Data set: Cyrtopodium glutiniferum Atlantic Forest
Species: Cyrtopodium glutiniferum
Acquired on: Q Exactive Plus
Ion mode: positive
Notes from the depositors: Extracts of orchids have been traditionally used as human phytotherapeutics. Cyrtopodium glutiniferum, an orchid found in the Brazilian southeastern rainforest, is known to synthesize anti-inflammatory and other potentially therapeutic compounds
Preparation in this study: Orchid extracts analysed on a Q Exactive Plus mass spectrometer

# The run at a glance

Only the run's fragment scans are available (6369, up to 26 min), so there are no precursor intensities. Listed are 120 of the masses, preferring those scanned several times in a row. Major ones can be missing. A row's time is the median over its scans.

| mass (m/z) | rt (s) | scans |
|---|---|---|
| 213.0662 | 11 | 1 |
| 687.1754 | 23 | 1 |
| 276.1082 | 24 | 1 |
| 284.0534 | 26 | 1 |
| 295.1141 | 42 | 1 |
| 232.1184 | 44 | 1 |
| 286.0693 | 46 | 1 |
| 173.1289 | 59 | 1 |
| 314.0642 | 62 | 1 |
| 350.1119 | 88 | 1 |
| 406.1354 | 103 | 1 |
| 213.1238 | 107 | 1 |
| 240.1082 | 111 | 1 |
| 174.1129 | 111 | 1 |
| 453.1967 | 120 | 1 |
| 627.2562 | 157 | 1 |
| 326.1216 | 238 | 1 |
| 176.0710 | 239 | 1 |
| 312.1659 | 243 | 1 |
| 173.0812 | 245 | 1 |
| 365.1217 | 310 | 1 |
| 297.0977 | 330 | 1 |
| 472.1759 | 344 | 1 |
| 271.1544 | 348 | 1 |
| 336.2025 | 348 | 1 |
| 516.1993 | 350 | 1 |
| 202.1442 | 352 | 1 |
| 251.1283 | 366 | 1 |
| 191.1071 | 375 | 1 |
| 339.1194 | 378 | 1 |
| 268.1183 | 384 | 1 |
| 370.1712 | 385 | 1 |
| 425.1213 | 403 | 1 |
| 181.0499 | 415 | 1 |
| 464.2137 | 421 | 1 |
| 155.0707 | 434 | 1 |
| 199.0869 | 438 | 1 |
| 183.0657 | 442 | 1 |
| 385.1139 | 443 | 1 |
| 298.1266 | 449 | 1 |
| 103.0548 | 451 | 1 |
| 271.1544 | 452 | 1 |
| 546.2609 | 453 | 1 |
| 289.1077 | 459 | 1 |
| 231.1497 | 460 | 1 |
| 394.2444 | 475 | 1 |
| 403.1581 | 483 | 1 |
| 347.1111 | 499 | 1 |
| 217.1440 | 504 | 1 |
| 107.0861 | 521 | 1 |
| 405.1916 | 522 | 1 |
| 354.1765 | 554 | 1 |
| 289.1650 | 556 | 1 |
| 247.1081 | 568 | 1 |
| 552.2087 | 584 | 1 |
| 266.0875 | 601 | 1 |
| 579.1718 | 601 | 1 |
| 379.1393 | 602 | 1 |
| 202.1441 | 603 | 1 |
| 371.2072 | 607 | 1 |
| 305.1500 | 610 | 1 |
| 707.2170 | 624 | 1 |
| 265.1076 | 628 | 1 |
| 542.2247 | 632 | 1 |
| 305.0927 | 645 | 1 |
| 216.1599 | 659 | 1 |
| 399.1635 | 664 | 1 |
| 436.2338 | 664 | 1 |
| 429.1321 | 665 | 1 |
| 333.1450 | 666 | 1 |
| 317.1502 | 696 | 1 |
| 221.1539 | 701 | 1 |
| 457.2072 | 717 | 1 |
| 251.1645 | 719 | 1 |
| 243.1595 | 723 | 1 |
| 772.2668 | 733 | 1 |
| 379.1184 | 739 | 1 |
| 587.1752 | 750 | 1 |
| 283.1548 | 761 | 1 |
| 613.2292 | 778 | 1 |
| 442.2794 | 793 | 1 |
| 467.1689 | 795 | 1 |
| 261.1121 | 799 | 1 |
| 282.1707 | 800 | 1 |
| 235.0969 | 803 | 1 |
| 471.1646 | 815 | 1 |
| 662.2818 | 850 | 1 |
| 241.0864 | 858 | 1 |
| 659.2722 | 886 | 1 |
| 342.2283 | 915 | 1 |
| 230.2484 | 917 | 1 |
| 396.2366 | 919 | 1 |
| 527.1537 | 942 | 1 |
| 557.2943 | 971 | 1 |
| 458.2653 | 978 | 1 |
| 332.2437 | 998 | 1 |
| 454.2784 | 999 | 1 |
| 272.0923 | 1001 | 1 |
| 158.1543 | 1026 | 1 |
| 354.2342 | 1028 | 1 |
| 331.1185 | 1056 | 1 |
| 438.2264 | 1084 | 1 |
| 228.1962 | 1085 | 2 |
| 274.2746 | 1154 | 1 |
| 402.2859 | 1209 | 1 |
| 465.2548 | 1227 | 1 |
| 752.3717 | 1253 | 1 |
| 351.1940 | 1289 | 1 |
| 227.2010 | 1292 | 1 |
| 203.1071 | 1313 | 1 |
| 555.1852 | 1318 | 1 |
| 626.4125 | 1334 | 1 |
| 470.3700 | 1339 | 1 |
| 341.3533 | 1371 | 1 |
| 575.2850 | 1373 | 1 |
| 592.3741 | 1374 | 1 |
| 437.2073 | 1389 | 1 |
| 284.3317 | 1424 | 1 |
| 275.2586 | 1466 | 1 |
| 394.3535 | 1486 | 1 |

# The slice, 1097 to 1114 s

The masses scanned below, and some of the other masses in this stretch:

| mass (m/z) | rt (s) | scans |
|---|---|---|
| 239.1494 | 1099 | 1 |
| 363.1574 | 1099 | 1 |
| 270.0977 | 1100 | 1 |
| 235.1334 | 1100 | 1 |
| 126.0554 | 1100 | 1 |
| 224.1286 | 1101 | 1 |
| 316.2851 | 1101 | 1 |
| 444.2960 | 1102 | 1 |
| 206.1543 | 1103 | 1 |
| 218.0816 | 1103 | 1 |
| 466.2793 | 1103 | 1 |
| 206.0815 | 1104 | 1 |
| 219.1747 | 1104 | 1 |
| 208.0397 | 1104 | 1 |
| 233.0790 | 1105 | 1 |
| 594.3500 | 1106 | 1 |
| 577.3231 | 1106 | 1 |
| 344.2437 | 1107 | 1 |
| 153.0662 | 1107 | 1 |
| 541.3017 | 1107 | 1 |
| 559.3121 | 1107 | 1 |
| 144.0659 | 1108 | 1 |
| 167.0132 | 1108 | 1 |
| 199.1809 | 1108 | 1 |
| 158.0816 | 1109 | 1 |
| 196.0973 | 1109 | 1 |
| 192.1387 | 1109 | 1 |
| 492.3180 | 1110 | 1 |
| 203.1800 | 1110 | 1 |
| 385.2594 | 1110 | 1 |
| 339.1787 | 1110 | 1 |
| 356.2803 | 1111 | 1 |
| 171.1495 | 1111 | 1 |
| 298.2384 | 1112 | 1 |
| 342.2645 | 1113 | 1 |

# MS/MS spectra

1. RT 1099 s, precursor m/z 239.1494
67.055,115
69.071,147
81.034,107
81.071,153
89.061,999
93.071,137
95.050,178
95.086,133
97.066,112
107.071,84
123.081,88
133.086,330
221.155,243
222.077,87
Likely formula C10H22O6 ([M+H]+, ion C10H23O6+). Confidence 0.82.
Assigned peaks:
  67.055: C5H7+
  69.071: C5H9+
  81.034: C5H5O+
  81.071: C6H9+
  89.061: C4H9O2+ (C6H14O4 lost)
  93.071: C7H9+
  95.050: C6H7O+
  95.086: C7H11+
  97.066: C6H9O+
  107.071: C4H11O3+ (C6H12O3 lost)
  123.081: C8H11O+
  133.086: C6H13O3+ (C4H10O3 lost)
Ranked candidates for C10H22O6 [M+H]+:
  pentaethylene glycol, OCCOCCOCCOCCOCCO 18%
  something else 82%

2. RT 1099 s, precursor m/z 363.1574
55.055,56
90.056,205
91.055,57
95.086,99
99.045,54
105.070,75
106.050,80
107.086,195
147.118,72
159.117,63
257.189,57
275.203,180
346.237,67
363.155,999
Fragments with one fitting formula: 147.118 C11H15+, 107.086 C8H11+, 106.050 C3H8NO3+, 105.070 C8H9+, 99.045 C5H7O2+, 95.086 C7H11+, 91.055 C7H7+, 90.056 C3H8NO2+. Commonly read as 91.055 (benzyl or tropylium), though other structures fit.

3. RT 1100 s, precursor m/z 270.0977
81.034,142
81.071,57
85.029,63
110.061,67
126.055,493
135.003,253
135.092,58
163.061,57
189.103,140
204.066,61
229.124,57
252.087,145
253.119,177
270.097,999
Best ion formula, uncertain: C12H16NO6+. Confidence 0.58.
Assigned peaks:
  81.034: C5H5O+ (C7H11NO5 lost)
  81.071: C6H9+ (C6H7NO6 lost)
  85.029: C4H5O2+ (C8H11NO4 lost)
  110.061: C6H8NO+ (C6H8O5 lost)
  126.055: C6H8NO2+ (C6H8O4 lost)
  163.061: C6H11O5+ (C6H5NO lost)
  270.097: precursor

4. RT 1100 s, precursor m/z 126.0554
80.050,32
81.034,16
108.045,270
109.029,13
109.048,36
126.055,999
Composition C6H8NO2+; not identified further. Confidence 1.00.
Assigned peaks:
  80.050: C5H6N+ (CH2O2 lost)
  81.034: C5H5O+ (CH3NO lost)
  108.045: C6H6NO+ (H2O lost)
  109.029: C6H5O2+ (NH3 lost)
  126.055: precursor

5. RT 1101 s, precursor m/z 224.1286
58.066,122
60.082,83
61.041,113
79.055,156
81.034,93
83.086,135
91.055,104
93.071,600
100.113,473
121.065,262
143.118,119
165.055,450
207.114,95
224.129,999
Composition C12H18NO3+; not identified further. Confidence 0.98.
Assigned peaks:
  58.066: C3H8N+ (C9H10O3 lost)
  60.082: C3H10N+ (C9H8O3 lost)
  79.055: C6H7+ (C6H11NO3 lost)
  81.034: C5H5O+ (C7H13NO2 lost)
  83.086: C6H11+ (C6H7NO3 lost)
  91.055: C7H7+ (C5H11NO3 lost)
  93.071: C7H9+ (C5H9NO3 lost)
  100.113: C6H14N+ (C6H4O3 lost)
  121.065: C8H9O+ (C4H9NO2 lost)
  165.055: C9H9O3+ (C3H9N lost)
  224.129: precursor

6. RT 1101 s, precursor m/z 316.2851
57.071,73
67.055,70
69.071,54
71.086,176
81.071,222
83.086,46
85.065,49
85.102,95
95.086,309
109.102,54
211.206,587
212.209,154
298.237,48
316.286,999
Composition C18H38NO3+; not identified further. Confidence 0.98.
Assigned peaks:
  57.071: C4H9+
  67.055: C5H7+
  69.071: C5H9+
  71.086: C5H11+
  81.071: C6H9+
  83.086: C6H11+
  85.065: C5H9O+
  85.102: C6H13+
  95.086: C7H11+
  109.102: C8H13+
  211.206: C14H27O+ (C4H11NO2 lost)
  316.286: precursor

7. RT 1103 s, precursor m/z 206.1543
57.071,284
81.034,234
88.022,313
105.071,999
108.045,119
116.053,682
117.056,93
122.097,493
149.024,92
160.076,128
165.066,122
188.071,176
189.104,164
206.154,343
Likely formula C13H19NO ([M+H]+, ion C13H20NO+). Confidence 0.98.
Assigned peaks:
  57.071: C4H9+ (C9H11NO lost)
  81.034: C5H5O+ (C8H15N lost)
  105.071: C8H9+ (C5H11NO lost)
  108.045: C6H6NO+ (C7H14 lost)
  122.097: C8H12N+ (C5H8O lost)
  206.154: precursor

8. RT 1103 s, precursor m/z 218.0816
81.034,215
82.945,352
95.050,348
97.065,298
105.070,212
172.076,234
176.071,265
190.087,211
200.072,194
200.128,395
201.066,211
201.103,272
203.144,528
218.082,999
Best ion formula, uncertain: C12H12NO3+. This spectrum alone may not be enough to confirm it. Confidence 0.68.
Assigned peaks:
  81.034: C5H5O+ (C7H7NO2 lost)
  95.050: C6H7O+ (C6H5NO2 lost)
  97.065: C6H9O+ (C6H3NO2 lost)
  105.070: C8H9+ (C4H3NO3 lost)
  172.076: C11H10NO+ (CH2O2 lost)
  176.071: C10H10NO2+ (C2H2O lost)
  190.087: C11H12NO2+ (CO lost)
  200.072: C12H10NO2+ (H2O lost)
  218.082: precursor

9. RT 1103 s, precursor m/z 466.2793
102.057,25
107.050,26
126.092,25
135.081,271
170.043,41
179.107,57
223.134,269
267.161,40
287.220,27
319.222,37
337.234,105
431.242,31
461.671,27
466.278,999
Fragments with one fitting formula: 135.081 C9H11O+, 126.092 C7H12NO+, 107.050 C7H7O+.

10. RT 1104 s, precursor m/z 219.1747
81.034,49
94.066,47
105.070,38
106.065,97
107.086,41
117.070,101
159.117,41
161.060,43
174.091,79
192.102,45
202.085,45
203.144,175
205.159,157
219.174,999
Composition C15H23O+; not identified further. Confidence 1.00.
Assigned peaks:
  81.034: C5H5O+ (C10H18 lost)
  105.070: C8H9+ (C7H14O lost)
  107.086: C8H11+ (C7H12O lost)
  117.070: C9H9+ (C6H14O lost)
  159.117: C12H15+ (C3H8O lost)
  203.144: C14H19O+ (CH4 lost)
  205.159: C14H21O+ (CH2 lost)
  219.174: precursor
Ranked candidates for C15H24O2 [M+H-H2O]+:
  3,5-Di-tert-butyl-4-hydroxybenzyl alcohol, CC(C)(C)c1cc(CO)cc(C(C)(C)C)c1O 7%
  2,6-di-tert-butyl-4-methoxyphenol, COc1cc(C(C)(C)C)c(O)c(C(C)(C)C)c1 4%
  something else 89%

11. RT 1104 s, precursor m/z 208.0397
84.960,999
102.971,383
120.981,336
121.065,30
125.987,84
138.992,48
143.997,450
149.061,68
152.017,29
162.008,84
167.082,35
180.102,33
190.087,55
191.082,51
Probably not a sample metabolite as such: calcium adduct ion, CaC7H10N3O2+. Confidence 0.80.

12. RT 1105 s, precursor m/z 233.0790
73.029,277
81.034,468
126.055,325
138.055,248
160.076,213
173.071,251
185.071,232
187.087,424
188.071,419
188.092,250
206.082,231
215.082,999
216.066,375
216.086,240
Fragments with one fitting formula: 126.055 C6H8NO2+, 81.034 C5H5O+, 73.029 C3H5O2+.

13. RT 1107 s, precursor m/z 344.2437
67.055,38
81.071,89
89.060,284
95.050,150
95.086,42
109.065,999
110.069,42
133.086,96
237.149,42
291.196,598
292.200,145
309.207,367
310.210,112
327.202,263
Likely formula C18H30O5 ([M+NH4]+, ion C18H34NO5+). Confidence 0.99.
Assigned peaks:
  81.071: C6H9+
  95.050: C6H7O+
  95.086: C7H11+
  109.065: C7H9O+
  291.196: C18H27O3+ (2 H2O + NH3 lost)
  309.207: C18H29O4+ (H2O + NH3 lost)

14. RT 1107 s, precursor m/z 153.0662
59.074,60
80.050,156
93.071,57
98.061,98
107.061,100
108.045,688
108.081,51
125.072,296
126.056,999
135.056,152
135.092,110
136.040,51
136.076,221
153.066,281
Composition C7H9N2O2+; not identified further. Confidence 0.99.
Assigned peaks:
  80.050: C5H6N+ (C2H3NO2 lost)
  98.061: C5H8NO+ (C2HNO lost)
  107.061: C6H7N2+ (CH2O2 lost)
  108.045: C6H6NO+ (CH3NO lost)
  125.072: C6H9N2O+ (CO lost)
  126.056: C6H8NO2+ (HCN lost)
  135.056: C7H7N2O+ (H2O lost)
  136.040: C7H6NO2+ (NH3 lost)
  153.066: precursor

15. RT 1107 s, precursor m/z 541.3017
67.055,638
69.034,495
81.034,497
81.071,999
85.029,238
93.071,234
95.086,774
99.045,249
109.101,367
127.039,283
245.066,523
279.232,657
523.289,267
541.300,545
Fragments with one fitting formula: 127.039 C6H7O3+, 109.101 C8H13+, 99.045 C5H7O2+, 95.086 C7H11+, 93.071 C7H9+, 85.029 C4H5O2+, 81.071 C6H9+, 81.034 C5H5O+.

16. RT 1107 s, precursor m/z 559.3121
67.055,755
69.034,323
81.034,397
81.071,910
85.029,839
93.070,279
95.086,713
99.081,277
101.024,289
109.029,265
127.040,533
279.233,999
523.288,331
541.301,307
Composition C28H47O11+; not identified further. Confidence 0.96.
Assigned peaks:
  67.055: C5H7+
  69.034: C4H5O+
  81.034: C5H5O+
  81.071: C6H9+
  85.029: C4H5O2+
  93.070: C7H9+
  95.086: C7H11+
  99.081: C6H11O+
  101.024: C4H5O3+
  109.029: C6H5O2+
  127.040: C6H7O3+
  279.233: C18H31O2+

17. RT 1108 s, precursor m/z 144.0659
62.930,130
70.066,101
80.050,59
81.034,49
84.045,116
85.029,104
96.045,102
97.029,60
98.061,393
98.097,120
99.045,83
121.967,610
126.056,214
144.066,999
Composition C6H10NO3+; not identified further. Confidence 1.00.
Assigned peaks:
  70.066: C4H8N+ (C2H2O3 lost)
  80.050: C5H6N+ (CH2O2 + H2O lost)
  81.034: C5H5O+ (CH5NO2 lost)
  84.045: C4H6NO+ (C2H4O2 lost)
  85.029: C4H5O2+ (C2H5NO lost)
  96.045: C5H6NO+ (CH4O2 lost)
  97.029: C5H5O2+ (CH5NO lost)
  98.061: C5H8NO+ (CH2O2 lost)
  99.045: C5H7O2+ (CH3NO lost)
  126.056: C6H8NO2+ (H2O lost)
  144.066: precursor

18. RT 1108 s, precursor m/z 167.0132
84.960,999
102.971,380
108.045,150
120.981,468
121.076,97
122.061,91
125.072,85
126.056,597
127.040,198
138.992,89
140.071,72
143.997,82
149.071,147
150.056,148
Probably not a sample metabolite as such: calcium adduct ion, CaC5H7N2O2+. Confidence 0.65.

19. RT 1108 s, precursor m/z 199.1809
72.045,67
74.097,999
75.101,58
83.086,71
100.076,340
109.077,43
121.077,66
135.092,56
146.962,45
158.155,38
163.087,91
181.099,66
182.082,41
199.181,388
Likely formula C11H22N2O ([M+H]+, ion C11H23N2O+). Confidence 0.97. Class: Organic carbonic acids and derivatives.
Assigned peaks:
  72.045: C3H6NO+ (C8H17N lost)
  74.097: C4H12N+ (C7H11NO lost)
  83.086: C6H11+ (C5H12N2O lost)
  100.076: C5H10NO+ (C6H13N lost)
  109.077: C6H9N2+
  199.181: precursor
Ranked candidates for C11H22N2O [M+H]+:
  3-cyclohexyl-1,1-diethylurea, CCN(CC)C(=O)NC1CCCCC1 17%
  3-(cyclopentylmethyl)-1,1-diethylurea, CCN(CC)C(=O)NCC1CCCC1 5%
  something else 78%

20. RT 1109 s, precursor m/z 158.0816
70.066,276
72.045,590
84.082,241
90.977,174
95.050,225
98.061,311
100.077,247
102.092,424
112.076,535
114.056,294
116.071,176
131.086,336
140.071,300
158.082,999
Likely formula C7H11NO3 ([M+H]+, ion C7H12NO3+). Confidence 0.74.
Assigned peaks:
  70.066: C4H8N+ (C3H4O3 lost)
  72.045: C3H6NO+ (C4H6O2 lost)
  84.082: C5H10N+ (C2H2O3 lost)
  95.050: C6H7O+ (CH5NO2 lost)
  98.061: C5H8NO+ (C2H4O2 lost)
  100.077: C5H10NO+ (C2H2O2 lost)
  102.092: C5H12NO+ (C2O2 lost)
  112.076: C6H10NO+ (CH2O2 lost)
  114.056: C5H8NO2+ (C2H4O lost)
  116.071: C5H10NO2+ (C2H2O lost)
  140.071: C7H10NO2+ (H2O lost)
  158.082: precursor

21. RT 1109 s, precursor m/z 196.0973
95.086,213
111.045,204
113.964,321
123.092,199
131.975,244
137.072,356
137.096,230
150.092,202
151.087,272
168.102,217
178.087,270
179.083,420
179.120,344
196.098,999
Best ion formula, uncertain: C10H14NO3+. This spectrum alone may not be enough to confirm it. Confidence 0.84.
Assigned peaks:
  95.086: C7H11+ (C3H3NO3 lost)
  111.045: C6H7O2+ (C4H7NO lost)
  137.096: C9H13O+ (CHNO2 lost)
  150.092: C9H12NO+ (CH2O2 lost)
  168.102: C9H14NO2+ (CO lost)
  178.087: C10H12NO2+ (H2O lost)
  196.098: precursor

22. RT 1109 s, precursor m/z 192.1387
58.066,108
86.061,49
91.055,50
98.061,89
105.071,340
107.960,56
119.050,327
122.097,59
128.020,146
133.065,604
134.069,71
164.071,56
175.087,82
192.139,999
Composition C12H18NO+; not identified further. Confidence 0.99.
Assigned peaks:
  58.066: C3H8N+ (C9H10O lost)
  86.061: C4H8NO+ (C8H10 lost)
  91.055: C7H7+ (C5H11NO lost)
  98.061: C5H8NO+ (C7H10 lost)
  105.071: C8H9+ (C4H9NO lost)
  119.050: C8H7O+ (C4H11N lost)
  122.097: C8H12N+ (C4H6O lost)
  133.065: C9H9O+ (C3H9N lost)
  192.139: precursor

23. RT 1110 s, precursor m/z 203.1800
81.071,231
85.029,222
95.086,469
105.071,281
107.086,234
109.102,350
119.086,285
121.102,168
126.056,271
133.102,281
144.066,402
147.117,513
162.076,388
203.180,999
Composition C15H23+; not identified further. Confidence 1.00.
Assigned peaks:
  81.071: C6H9+ (C9H14 lost)
  95.086: C7H11+ (C8H12 lost)
  105.071: C8H9+ (C7H14 lost)
  107.086: C8H11+ (C7H12 lost)
  109.102: C8H13+ (C7H10 lost)
  119.086: C9H11+ (C6H12 lost)
  121.102: C9H13+ (C6H10 lost)
  133.102: C10H13+ (C5H10 lost)
  147.117: C11H15+ (C4H8 lost)
  203.180: precursor

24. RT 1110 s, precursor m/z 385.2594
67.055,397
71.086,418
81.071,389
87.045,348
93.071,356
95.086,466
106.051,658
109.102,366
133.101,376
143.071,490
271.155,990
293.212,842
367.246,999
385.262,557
Likely formula C21H36O6 ([M+H]+, ion C21H37O6+). Confidence 0.80.
Assigned peaks:
  67.055: C5H7+
  71.086: C5H11+
  81.071: C6H9+
  87.045: C4H7O2+
  93.071: C7H9+
  95.086: C7H11+
  109.102: C8H13+
  133.101: C10H13+
  143.071: C7H11O3+
  271.155: C14H23O5+ (C7H14O lost)
  293.212: C18H29O3+ (C3H8O3 lost)
  385.262: precursor

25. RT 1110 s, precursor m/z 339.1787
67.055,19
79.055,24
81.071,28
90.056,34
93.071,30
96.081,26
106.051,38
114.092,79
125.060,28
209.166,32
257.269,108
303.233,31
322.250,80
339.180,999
Composition C16H28NaO6+; not identified further. This ion alone may not settle the call.

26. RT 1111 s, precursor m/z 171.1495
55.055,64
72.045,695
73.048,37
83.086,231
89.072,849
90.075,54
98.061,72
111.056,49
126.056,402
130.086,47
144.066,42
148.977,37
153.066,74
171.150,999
Likely formula C9H18N2O ([M+H]+, ion C9H19N2O+). Confidence 0.95.
Assigned peaks:
  55.055: C4H7+ (C5H12N2O lost)
  72.045: C3H6NO+ (C6H13N lost)
  83.086: C6H11+ (C3H8N2O lost)
  89.072: C3H9N2O+ (C6H10 lost)
  98.061: C5H8NO+ (C4H11N lost)
  171.150: precursor
Ranked candidates for C9H18N2O [M+H]+:
  3-Cyclohexyl-1,1-dimethylurea, CN(C)C(=O)NC1CCCCC1 20%
  something else 80%

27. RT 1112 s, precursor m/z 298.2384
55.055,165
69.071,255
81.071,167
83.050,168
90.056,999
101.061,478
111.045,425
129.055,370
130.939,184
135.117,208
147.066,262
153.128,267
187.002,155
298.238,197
Likely formula C17H31NO3 ([M+H]+, ion C17H32NO3+). Confidence 0.80.
Assigned peaks:
  55.055: C4H7+
  69.071: C5H9+
  81.071: C6H9+
  83.050: C5H7O+
  90.056: C3H8NO2+
  101.061: C5H9O2+ (C12H23NO lost)
  111.045: C6H7O2+ (C11H25NO lost)
  129.055: C6H9O3+ (C11H23N lost)
  135.117: C10H15+ (C7H17NO3 lost)
  153.128: C10H17O+ (C7H15NO2 lost)
  298.238: precursor

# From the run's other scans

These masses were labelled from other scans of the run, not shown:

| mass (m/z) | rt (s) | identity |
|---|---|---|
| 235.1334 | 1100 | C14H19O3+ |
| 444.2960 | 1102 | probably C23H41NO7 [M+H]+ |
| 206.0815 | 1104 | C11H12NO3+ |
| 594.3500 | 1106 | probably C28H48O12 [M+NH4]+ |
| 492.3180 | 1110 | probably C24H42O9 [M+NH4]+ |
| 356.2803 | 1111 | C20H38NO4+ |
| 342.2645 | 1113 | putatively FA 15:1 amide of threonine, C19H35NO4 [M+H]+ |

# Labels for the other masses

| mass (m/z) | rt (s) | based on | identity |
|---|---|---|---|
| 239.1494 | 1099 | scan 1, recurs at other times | probably C10H22O6 [M+H]+ (perhaps background, or a peak's tail) |
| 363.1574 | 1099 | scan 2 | unassigned |
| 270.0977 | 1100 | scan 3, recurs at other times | tentatively C12H16NO6+ (perhaps background, or a peak's tail) |
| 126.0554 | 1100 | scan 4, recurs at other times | C6H8NO2+ (perhaps background, or a peak's tail) |
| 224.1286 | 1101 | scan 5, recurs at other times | C12H18NO3+ (perhaps background, or a peak's tail) |
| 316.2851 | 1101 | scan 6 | C18H38NO3+ |
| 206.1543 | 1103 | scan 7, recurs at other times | probably C13H19NO [M+H]+ (perhaps background, or a peak's tail) |
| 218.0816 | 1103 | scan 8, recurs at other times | tentatively C12H12NO3+ (perhaps background, or a peak's tail) |
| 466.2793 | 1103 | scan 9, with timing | probably [M+Na]+ of the molecule that gives 444.2960 (C23H41NO7) |
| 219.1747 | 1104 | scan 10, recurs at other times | C15H23O+ (perhaps background, or a peak's tail) |
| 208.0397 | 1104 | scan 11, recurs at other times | probably a calcium adduct ion (perhaps background, or a peak's tail) |
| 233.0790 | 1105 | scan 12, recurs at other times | unassigned (perhaps background, or a peak's tail) |
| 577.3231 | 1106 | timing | probably [M+H]+ of the molecule that gives 594.3500 (C28H48O12) |
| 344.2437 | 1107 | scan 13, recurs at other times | probably C18H30O5 [M+NH4]+ (perhaps background, or a peak's tail) |
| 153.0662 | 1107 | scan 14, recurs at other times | C7H9N2O2+ (perhaps background, or a peak's tail) |
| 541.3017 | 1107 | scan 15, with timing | probably [M+H-2H2O]+ of the molecule that gives 594.3500 (C28H48O12) |
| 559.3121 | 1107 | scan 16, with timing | probably [M+H-H2O]+ of the molecule that gives 594.3500 (C28H48O12) |
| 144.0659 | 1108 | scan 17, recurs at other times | C6H10NO3+ (perhaps background, or a peak's tail) |
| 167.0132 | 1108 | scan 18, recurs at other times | probably a calcium adduct ion (perhaps background, or a peak's tail) |
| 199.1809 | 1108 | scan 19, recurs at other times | probably C11H22N2O [M+H]+ (perhaps background, or a peak's tail) |
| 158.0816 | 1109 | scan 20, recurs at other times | probably C7H11NO3 [M+H]+ (perhaps background, or a peak's tail) |
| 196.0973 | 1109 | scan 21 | tentatively C10H14NO3+ |
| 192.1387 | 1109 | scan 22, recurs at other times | C12H18NO+ (perhaps background, or a peak's tail) |
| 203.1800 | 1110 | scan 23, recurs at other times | C15H23+ (perhaps background, or a peak's tail) |
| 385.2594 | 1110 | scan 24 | probably C21H36O6 [M+H]+ |
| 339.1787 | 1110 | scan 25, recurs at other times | probably C16H28NaO6+ (perhaps background, or a peak's tail) |
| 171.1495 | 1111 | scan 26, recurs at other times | probably C9H18N2O [M+H]+ (perhaps background, or a peak's tail) |
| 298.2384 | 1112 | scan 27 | probably C17H31NO3 [M+H]+ |

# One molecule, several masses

- At 1102 s, 2 masses probably come from one molecule, C23H41NO7: 444.2960 [M+H]+ and 466.2793 [M+Na]+.
- At 1106 s, 4 masses probably come from one molecule, C28H48O12: 594.3500 [M+NH4]+, 577.3231 [M+H]+, 559.3121 [M+H-H2O]+ and 541.3017 [M+H-2H2O]+.